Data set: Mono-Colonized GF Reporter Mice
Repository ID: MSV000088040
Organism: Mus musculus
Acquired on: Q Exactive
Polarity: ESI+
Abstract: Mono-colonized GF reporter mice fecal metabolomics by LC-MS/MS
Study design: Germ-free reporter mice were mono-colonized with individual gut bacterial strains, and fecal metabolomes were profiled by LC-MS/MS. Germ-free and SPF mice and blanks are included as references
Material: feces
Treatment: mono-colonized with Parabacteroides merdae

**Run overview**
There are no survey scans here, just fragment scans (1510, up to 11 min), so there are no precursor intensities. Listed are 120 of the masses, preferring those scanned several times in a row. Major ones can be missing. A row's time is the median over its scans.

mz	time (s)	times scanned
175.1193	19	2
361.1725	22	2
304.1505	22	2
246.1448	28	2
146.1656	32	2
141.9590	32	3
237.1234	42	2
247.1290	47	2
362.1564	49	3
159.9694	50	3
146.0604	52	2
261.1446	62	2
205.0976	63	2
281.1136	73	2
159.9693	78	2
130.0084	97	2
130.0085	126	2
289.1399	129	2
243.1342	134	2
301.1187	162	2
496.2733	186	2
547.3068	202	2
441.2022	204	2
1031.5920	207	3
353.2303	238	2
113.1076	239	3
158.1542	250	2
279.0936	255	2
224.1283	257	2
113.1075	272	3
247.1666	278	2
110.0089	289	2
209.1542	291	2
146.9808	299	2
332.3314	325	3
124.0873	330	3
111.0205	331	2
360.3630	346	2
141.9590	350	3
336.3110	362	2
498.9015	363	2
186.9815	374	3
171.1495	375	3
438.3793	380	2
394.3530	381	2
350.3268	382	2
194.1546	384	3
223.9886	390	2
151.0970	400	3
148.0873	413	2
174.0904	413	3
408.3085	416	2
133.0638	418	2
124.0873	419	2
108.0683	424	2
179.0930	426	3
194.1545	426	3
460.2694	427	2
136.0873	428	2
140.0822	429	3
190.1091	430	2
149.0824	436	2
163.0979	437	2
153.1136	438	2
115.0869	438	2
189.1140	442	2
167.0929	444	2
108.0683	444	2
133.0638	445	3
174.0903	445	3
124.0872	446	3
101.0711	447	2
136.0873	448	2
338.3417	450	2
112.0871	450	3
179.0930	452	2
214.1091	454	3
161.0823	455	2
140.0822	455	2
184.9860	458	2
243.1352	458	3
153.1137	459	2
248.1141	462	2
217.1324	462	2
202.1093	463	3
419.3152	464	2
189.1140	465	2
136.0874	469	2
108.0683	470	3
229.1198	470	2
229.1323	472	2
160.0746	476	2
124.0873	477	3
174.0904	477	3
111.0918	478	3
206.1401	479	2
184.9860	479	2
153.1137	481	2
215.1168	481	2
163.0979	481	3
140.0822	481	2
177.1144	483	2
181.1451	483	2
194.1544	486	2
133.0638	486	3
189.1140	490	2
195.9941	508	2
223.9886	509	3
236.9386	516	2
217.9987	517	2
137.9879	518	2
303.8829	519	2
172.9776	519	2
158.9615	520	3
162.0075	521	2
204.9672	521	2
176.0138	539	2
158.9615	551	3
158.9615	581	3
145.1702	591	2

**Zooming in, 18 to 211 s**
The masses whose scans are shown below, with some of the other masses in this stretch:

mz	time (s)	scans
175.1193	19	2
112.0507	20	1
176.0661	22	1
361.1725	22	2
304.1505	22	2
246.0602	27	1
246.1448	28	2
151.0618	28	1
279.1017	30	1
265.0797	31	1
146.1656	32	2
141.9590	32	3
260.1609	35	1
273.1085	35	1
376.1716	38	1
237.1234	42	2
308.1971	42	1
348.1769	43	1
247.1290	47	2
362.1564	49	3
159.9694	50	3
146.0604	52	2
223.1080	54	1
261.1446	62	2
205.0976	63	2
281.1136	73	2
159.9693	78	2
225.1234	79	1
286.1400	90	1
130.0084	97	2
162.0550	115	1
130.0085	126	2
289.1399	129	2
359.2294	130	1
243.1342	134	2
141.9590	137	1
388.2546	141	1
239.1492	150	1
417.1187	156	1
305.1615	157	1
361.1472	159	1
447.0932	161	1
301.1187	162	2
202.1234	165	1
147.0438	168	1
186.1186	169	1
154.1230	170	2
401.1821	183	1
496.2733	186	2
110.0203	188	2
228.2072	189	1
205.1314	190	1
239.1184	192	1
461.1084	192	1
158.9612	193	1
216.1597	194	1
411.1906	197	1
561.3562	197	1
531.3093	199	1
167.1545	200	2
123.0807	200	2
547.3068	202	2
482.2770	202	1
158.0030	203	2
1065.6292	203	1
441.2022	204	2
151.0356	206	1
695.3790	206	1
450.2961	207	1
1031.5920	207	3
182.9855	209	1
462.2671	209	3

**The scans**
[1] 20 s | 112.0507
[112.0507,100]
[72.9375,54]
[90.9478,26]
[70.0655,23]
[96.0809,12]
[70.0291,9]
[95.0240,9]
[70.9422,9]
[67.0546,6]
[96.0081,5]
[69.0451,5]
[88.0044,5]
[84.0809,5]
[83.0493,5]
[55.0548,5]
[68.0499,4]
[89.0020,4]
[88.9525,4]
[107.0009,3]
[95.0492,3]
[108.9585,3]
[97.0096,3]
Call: Likely formula C4H5N3O ([M+H]+, ion C4H6N3O+).

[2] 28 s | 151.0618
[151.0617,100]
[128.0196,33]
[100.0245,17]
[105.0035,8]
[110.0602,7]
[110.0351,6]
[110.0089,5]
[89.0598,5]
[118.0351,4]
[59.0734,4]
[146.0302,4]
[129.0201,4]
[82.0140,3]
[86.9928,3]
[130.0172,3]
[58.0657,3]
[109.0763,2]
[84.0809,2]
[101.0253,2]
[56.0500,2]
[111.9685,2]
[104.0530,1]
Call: Composition C5H12NO2S+; not identified further. The selected precursor is its M+1 isotope peak.

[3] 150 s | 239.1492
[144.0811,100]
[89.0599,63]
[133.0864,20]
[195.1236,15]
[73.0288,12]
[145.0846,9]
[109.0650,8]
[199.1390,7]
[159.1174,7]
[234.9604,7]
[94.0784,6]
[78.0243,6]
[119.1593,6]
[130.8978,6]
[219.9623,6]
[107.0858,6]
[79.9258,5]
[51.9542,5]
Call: Ion formula probably C10H23O6+. (p = 0.71).
Fragment ions:
195.1236 = C8H19O5+ (loss of C2H4O)
133.0864 = C6H13O3+
109.0650 = C7H9O+
107.0858 = C8H11+
89.0599 = C4H9O2+
73.0288 = C3H5O2+

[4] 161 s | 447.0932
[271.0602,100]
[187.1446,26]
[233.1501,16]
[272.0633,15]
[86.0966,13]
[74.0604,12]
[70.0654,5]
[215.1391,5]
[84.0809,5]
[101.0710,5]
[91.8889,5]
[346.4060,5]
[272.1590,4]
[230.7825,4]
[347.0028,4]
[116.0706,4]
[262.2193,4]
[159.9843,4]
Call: Mass differences fit C6H8O6 to 271.0602. Low-mass fragments fit 101.0710 C4H9N2O+, 86.0966 C5H12N+, 84.0809 C5H10N+, 74.0604 C3H8NO+, 70.0654 C4H8N+. No formula scored well. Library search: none.

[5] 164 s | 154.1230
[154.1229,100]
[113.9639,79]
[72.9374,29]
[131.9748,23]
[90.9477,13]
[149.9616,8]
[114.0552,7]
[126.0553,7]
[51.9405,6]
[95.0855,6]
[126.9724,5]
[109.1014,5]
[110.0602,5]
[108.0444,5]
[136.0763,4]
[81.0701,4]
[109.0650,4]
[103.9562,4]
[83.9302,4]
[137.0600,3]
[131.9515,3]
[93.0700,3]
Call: Ion formula probably C9H16NO+. This scan alone may not settle the call. Some main peaks are unassigned, so the spectrum may be mixed.

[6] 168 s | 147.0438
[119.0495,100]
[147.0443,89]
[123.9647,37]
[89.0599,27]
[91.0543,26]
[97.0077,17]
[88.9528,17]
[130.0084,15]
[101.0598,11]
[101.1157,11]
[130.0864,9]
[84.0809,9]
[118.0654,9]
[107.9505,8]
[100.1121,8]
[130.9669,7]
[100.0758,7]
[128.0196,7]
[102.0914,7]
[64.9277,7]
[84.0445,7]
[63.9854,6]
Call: Composition C9H7O2+; not identified further.

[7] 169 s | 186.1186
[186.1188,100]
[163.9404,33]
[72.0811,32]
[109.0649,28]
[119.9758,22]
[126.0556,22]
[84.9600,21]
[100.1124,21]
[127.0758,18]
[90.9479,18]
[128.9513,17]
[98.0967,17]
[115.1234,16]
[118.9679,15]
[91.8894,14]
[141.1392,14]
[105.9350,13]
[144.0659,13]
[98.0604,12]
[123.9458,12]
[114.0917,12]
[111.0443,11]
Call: Low-mass fragments fit 141.1392 C8H17N2+, 115.1234 C6H15N2+. No formula scored well. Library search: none.

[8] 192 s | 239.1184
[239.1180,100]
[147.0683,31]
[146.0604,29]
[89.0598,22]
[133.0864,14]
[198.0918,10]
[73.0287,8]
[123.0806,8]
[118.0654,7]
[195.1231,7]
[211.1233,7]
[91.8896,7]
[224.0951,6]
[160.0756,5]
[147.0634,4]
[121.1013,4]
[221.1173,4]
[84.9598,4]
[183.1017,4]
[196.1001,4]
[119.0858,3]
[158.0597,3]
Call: Reads as calcium adduct ion (CaC9H19N4O+). (p = 0.51)

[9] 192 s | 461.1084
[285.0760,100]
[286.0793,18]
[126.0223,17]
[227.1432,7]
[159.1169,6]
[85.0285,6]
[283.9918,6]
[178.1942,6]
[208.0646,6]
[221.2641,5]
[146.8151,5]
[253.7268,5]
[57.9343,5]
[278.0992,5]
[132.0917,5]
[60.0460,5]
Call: Ion formula probably C22H21O11+. (p = 0.73).
Fragment ions:
285.0760 = C16H13O5+
159.1169 = C12H15+
85.0285 = C4H5O2+

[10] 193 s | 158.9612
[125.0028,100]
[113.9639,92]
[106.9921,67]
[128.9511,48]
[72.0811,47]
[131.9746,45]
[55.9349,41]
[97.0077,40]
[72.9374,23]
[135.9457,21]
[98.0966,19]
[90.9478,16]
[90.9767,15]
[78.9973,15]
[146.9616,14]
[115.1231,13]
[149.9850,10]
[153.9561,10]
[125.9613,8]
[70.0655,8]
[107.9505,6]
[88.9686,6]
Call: Likely inorganic or metal-containing ion. (p = 0.80)

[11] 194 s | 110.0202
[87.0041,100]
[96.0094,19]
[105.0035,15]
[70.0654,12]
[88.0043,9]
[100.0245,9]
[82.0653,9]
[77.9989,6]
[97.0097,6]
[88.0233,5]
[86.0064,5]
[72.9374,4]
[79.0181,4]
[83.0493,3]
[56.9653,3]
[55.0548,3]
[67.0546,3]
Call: Likely inorganic or metal-containing ion. (p = 0.91)

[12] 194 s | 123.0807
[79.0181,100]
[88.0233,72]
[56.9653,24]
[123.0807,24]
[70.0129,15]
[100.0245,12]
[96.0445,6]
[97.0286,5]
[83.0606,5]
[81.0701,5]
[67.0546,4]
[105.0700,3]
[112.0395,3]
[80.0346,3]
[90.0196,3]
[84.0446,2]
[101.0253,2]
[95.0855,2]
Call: Likely formula C8H10O ([M+H]+, ion C8H11O+).

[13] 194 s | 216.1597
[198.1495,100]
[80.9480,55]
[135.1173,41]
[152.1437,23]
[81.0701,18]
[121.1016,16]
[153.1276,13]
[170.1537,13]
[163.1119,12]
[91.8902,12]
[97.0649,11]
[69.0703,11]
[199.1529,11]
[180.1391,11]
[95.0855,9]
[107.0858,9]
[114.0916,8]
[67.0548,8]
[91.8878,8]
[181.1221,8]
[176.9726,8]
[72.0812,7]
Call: Likely formula C11H21NO3 ([M+H]+, ion C11H22NO3+). (p = 0.84).
Possible structures for C11H21NO3 [M+H]+ (probability):
11-amino-11-oxoundecanoic acid, NC(=O)CCCCCCCCCC(=O)O (in silico): 17%
other: 83%
Fragment ions:
198.1495 = C11H20NO2+ (loss of H2O)
181.1221 = C11H17O2+ (loss of H2O + NH3)
180.1391 = C11H18NO+ (loss of 2 H2O)
170.1537 = C10H20NO+ (loss of CH2O2)
163.1119 = C11H15O+ (loss of 2 H2O + NH3)
153.1276 = C10H17O+ (loss of CH5NO2)
152.1437 = C10H18N+ (loss of CH2O2 + H2O)
135.1173 = C10H15+
121.1016 = C9H13+
114.0916 = C6H12NO+
107.0858 = C8H11+
97.0649 = C6H9O+
95.0855 = C7H11+
81.0701 = C6H9+
72.0812 = C4H10N+
69.0703 = C5H9+
67.0548 = C5H7+

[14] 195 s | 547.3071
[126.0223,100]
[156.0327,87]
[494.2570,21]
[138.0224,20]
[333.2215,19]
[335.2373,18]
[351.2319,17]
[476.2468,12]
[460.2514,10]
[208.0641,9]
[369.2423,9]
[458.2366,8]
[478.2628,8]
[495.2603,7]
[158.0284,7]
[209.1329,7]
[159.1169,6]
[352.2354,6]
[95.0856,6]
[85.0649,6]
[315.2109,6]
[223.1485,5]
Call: Ion formula probably C26H47N2O8S+. This scan alone may not settle the call. (p = 0.58).
Fragment ions:
494.2570 = C26H40NO6S+ (loss of 2 H2O + NH3)
476.2468 = C26H38NO5S+
458.2366 = C26H36NO4S+
315.2109 = C16H31N2O2S+
208.0641 = C7H14NO4S+
159.1169 = C12H15+
156.0327 = C3H10NO4S+
138.0224 = C3H8NO3S+
126.0223 = C2H8NO3S+
95.0856 = C7H11+
85.0649 = C5H9O+

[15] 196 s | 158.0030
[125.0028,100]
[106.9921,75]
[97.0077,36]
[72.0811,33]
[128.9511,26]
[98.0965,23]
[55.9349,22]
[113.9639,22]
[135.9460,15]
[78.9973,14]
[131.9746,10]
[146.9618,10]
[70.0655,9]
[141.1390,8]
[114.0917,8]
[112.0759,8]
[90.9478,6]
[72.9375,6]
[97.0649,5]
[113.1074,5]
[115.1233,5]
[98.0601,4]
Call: No formula scored well. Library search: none.

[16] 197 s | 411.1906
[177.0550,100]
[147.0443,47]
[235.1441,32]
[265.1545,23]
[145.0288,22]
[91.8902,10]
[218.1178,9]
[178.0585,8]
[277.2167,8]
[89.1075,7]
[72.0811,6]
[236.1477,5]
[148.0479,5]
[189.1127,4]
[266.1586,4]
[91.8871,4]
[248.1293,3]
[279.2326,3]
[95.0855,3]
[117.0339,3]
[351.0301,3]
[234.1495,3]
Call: Likely COc1cc(C=CC(=O)NCCCCNC(=O)C=Cc2ccc(O)cc2)ccc1O (C23H26N2O5, [M+H]+). (p = 0.71). Likely class: Cinnamic acids and derivatives.
Possible structures for C23H26N2O5 [M+H]+ (probability):
COc1cc(C=CC(=O)NCCCCNC(=O)C=Cc2ccc(O)cc2)ccc1O: 71%
Coumaroyl feruloylputrescine, COc1cc(C=CC(=O)N(CCCCN)C(=O)C=Cc2ccc(O)cc2)ccc1O: 4%
other: 25%
Fragment ions:
265.1545 = C14H21N2O3+
235.1441 = C13H19N2O2+
218.1178 = C13H16NO2+
189.1127 = C9H17O4+
177.0550 = C10H9O3+ feruloyl acylium
147.0443 = C9H7O2+ coumaroyl acylium
145.0288 = C9H5O2+
89.1075 = C4H13N2+
72.0811 = C4H10N+

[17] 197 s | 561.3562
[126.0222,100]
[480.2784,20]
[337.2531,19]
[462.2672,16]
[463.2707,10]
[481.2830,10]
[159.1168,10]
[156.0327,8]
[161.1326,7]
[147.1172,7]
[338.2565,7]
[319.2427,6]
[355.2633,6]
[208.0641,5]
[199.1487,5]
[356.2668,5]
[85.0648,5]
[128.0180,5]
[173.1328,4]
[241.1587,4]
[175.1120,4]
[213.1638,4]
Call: Ion formula probably C28H53N2O7S+. (p = 0.68).
Possible structures for C28H49NO7S [M+NH4]+ (probability):
CCC1C(O)C2C3CCC(C(C)CCC(=O)NCCS(=O)(=O)O)C3(C)CC(O)C2C2(C)CCC(O)CC12: 10%
COC1(OC)CCC2(C)C(CC(O)C3C2CCC2(C)C(C(C)CCC(=O)NCCS(=O)(=O)O)CCC32)C1 (in silico): 6%
other: 84%
Fragment ions:
480.2784 = C26H42NO5S+
462.2672 = C26H40NO4S+
337.2531 = C16H37N2O3S+
319.2427 = C16H35N2O2S+
241.1587 = C17H21O+
208.0641 = C7H14NO4S+
199.1487 = C15H19+
173.1328 = C13H17+
161.1326 = C12H17+
159.1168 = C12H15+
156.0327 = C3H10NO4S+
147.1172 = C11H15+
126.0222 = C2H8NO3S+
85.0648 = C5H9O+

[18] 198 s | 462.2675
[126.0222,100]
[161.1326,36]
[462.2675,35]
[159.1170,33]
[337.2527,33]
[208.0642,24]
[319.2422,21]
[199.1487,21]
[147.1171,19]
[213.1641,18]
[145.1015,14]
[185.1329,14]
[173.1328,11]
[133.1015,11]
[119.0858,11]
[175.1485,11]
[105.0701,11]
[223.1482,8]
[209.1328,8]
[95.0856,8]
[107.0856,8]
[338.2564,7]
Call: Ion formula probably C26H40NO4S+. Possibly formed in the source. (p = 0.64).
Fragment ions:
462.2675 = precursor
337.2527 = C24H33O+
319.2422 = C24H31+
223.1482 = C17H19+
213.1641 = C16H21+
209.1328 = C16H17+
208.0642 = C7H14NO4S+
199.1487 = C15H19+
185.1329 = C14H17+
175.1485 = C13H19+
173.1328 = C13H17+
161.1326 = C12H17+
159.1170 = C12H15+
147.1171 = C11H15+
145.1015 = C11H13+
133.1015 = C10H13+
126.0222 = C2H8NO3S+
119.0858 = C9H11+
107.0856 = C8H11+
105.0701 = C8H9+
95.0856 = C7H11+

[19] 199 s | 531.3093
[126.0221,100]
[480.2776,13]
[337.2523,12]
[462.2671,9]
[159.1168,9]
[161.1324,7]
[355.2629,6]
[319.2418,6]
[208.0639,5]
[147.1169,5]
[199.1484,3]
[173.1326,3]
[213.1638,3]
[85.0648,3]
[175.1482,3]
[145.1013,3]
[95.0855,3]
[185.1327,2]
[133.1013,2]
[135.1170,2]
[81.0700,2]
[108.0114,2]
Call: Likely formula C26H43NO7S ([M+NH4]+, ion C26H47N2O7S+). This scan alone may not settle the call. (p = 0.72).
Possible structures for C26H43NO7S [M+NH4]+ (probability):
CC(CCC(=O)NCCS(=O)(=O)O)C1CCC2C3C(OO)C=C4CC(O)CCC4(C)C3CCC12C (in silico): 10%
CC(CCC(=O)NCCS(=O)(=O)O)C1CCC2C3C(=O)C(O)C4CC(O)CCC4(C)C3CCC12C (in silico): 4%
other: 86%
Fragment ions:
355.2629 = C24H35O2+
208.0639 = C7H14NO4S+
161.1324 = C12H17+
159.1168 = C12H15+
147.1169 = C11H15+
126.0221 = C2H8NO3S+

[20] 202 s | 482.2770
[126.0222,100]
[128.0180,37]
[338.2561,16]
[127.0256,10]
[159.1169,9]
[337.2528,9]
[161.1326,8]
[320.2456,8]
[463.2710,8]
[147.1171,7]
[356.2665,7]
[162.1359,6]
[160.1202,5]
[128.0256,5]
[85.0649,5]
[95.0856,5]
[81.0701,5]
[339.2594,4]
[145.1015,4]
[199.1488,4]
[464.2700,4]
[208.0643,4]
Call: Low-mass fragments fit 161.1326 C12H17+, 159.1169 C12H15+, 147.1171 C11H15+, 95.0856 C7H11+, 85.0649 C5H9O+. No formula scored well. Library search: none.

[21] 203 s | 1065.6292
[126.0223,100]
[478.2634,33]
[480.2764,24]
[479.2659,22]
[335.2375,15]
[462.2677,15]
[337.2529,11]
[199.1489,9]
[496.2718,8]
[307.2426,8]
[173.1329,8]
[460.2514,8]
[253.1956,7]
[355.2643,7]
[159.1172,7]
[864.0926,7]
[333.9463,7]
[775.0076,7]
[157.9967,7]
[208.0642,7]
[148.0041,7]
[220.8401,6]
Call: Low-mass fragments fit 173.1329 C13H17+, 159.1172 C12H15+. No formula scored well. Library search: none.

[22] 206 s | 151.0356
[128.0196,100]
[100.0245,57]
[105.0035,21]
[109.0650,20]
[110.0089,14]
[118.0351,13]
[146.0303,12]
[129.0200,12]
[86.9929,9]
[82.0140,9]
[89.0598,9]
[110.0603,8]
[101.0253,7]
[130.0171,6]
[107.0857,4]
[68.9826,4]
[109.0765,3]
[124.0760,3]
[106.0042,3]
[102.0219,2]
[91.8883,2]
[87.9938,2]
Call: Reads as magnesium adduct ion (MgC5H7N2O2+). (p = 0.79)

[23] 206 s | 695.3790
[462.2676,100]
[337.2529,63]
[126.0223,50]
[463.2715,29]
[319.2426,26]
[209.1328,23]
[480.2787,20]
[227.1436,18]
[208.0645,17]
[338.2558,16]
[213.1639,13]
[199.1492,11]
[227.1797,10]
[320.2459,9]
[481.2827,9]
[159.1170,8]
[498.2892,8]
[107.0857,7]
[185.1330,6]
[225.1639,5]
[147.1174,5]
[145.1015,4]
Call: Composition C32H59N2O12S+; not identified further. (p = 0.93).
Fragment ions:
498.2892 = C26H44NO6S+
227.1797 = C17H23+
227.1436 = C16H19O+
225.1639 = C17H21+
213.1639 = C16H21+
208.0645 = C7H14NO4S+
199.1492 = C15H19+
185.1330 = C14H17+
159.1170 = C12H15+
147.1174 = C11H15+
145.1015 = C11H13+
126.0223 = C2H8NO3S+
107.0857 = C8H11+

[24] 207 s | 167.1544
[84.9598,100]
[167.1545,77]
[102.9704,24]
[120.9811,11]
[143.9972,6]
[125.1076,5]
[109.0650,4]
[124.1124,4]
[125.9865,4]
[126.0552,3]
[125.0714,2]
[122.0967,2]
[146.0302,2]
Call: Ion formula probably C10H19N2+. The call may need more than this one scan. Some main peaks are unassigned, so the spectrum may be mixed.

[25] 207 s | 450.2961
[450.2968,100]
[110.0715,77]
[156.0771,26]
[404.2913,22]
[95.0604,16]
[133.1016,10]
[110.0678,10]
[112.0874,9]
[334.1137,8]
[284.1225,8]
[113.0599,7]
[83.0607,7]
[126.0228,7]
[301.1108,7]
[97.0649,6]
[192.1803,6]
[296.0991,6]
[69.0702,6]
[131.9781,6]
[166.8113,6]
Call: Ion formula probably C24H40N3O5+. (p = 0.74).
Fragment ions:
450.2968 = precursor
404.2913 = C23H38N3O3+ (loss of CH2O2)
156.0771 = C6H10N3O2+
133.1016 = C10H13+
113.0599 = C6H9O2+
112.0874 = C5H10N3+
110.0715 = C5H8N3+
97.0649 = C6H9O+
95.0604 = C5H7N2+
83.0607 = C4H7N2+
69.0702 = C5H9+

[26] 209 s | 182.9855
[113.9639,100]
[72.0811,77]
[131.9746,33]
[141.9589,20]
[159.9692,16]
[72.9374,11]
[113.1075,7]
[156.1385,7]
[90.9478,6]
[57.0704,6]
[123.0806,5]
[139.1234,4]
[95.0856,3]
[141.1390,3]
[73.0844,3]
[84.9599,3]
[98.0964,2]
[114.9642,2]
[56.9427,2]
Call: Reads as iron adduct ion (FeC5H7N2O2+). (p = 0.82)

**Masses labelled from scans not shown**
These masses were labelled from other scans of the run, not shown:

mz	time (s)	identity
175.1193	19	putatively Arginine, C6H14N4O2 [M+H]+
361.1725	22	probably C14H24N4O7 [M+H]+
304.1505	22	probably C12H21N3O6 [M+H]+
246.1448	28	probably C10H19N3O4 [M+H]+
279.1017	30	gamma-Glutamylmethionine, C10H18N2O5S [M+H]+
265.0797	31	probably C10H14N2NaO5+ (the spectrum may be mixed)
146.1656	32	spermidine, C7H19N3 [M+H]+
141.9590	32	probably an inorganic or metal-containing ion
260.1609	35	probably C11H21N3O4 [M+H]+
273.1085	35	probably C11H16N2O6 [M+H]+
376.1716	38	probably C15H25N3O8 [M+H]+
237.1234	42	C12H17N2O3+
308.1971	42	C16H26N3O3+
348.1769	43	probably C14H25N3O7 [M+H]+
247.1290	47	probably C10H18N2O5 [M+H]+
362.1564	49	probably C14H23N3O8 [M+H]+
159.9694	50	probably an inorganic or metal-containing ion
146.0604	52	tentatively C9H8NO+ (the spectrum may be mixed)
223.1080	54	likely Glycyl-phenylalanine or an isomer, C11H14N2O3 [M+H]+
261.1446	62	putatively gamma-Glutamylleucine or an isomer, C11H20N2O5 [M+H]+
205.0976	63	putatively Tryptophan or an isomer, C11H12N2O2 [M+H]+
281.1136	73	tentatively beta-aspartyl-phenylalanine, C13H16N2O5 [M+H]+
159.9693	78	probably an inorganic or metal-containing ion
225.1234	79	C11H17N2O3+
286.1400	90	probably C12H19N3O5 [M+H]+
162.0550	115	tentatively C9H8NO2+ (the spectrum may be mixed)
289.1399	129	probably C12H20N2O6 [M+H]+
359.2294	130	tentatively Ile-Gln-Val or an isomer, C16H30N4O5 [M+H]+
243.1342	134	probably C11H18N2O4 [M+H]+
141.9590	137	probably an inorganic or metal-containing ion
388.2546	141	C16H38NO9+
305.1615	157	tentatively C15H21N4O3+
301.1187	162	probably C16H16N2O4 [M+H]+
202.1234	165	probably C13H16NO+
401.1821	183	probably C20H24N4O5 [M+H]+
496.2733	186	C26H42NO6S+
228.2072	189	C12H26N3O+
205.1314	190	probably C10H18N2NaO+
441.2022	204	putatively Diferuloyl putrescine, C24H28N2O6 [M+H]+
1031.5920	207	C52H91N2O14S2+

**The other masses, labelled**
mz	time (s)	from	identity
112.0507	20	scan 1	probably C4H5N3O [M+H]+
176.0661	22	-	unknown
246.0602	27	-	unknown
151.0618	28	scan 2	perhaps an isotope peak of C5H12NO2S+
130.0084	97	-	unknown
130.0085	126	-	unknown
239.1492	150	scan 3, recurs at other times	tentatively C10H23O6+ (perhaps background, or a peak's tail)
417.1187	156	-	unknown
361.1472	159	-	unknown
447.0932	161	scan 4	unknown
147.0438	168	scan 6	probably C9H7O2+
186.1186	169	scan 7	unknown
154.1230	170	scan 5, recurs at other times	tentatively C9H16NO+ (the spectrum may be mixed) (perhaps background, or a peak's tail)
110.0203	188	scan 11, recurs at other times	probably an inorganic or metal-containing ion (perhaps background, or a peak's tail)
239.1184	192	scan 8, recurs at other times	probably a calcium adduct ion (perhaps background, or a peak's tail)
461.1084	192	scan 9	tentatively C22H21O11+
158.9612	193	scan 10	probably an inorganic or metal-containing ion
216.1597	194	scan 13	probably C11H21NO3 [M+H]+
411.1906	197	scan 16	likely COc1cc(C=CC(=O)NCCCCNC(=O)C=Cc2ccc(O)cc2)ccc1O, C23H26N2O5 [M+H]+
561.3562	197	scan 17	tentatively C28H53N2O7S+
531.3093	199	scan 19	probably C26H43NO7S [M+NH4]+
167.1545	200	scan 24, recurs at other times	tentatively C10H19N2+ (the spectrum may be mixed) (perhaps background, or a peak's tail)
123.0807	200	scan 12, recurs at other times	probably C8H10O [M+H]+ (perhaps background, or a peak's tail)
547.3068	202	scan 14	tentatively C26H47N2O8S+
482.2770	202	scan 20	unknown
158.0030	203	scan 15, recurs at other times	unknown (perhaps background, or a peak's tail)
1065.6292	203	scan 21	unknown
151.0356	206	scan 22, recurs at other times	probably a magnesium adduct ion (perhaps background, or a peak's tail)
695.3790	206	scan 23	C32H59N2O12S+
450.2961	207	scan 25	tentatively C24H40N3O5+
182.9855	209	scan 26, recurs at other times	probably an iron adduct ion (perhaps background, or a peak's tail)
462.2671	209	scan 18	tentatively C26H40NO4S+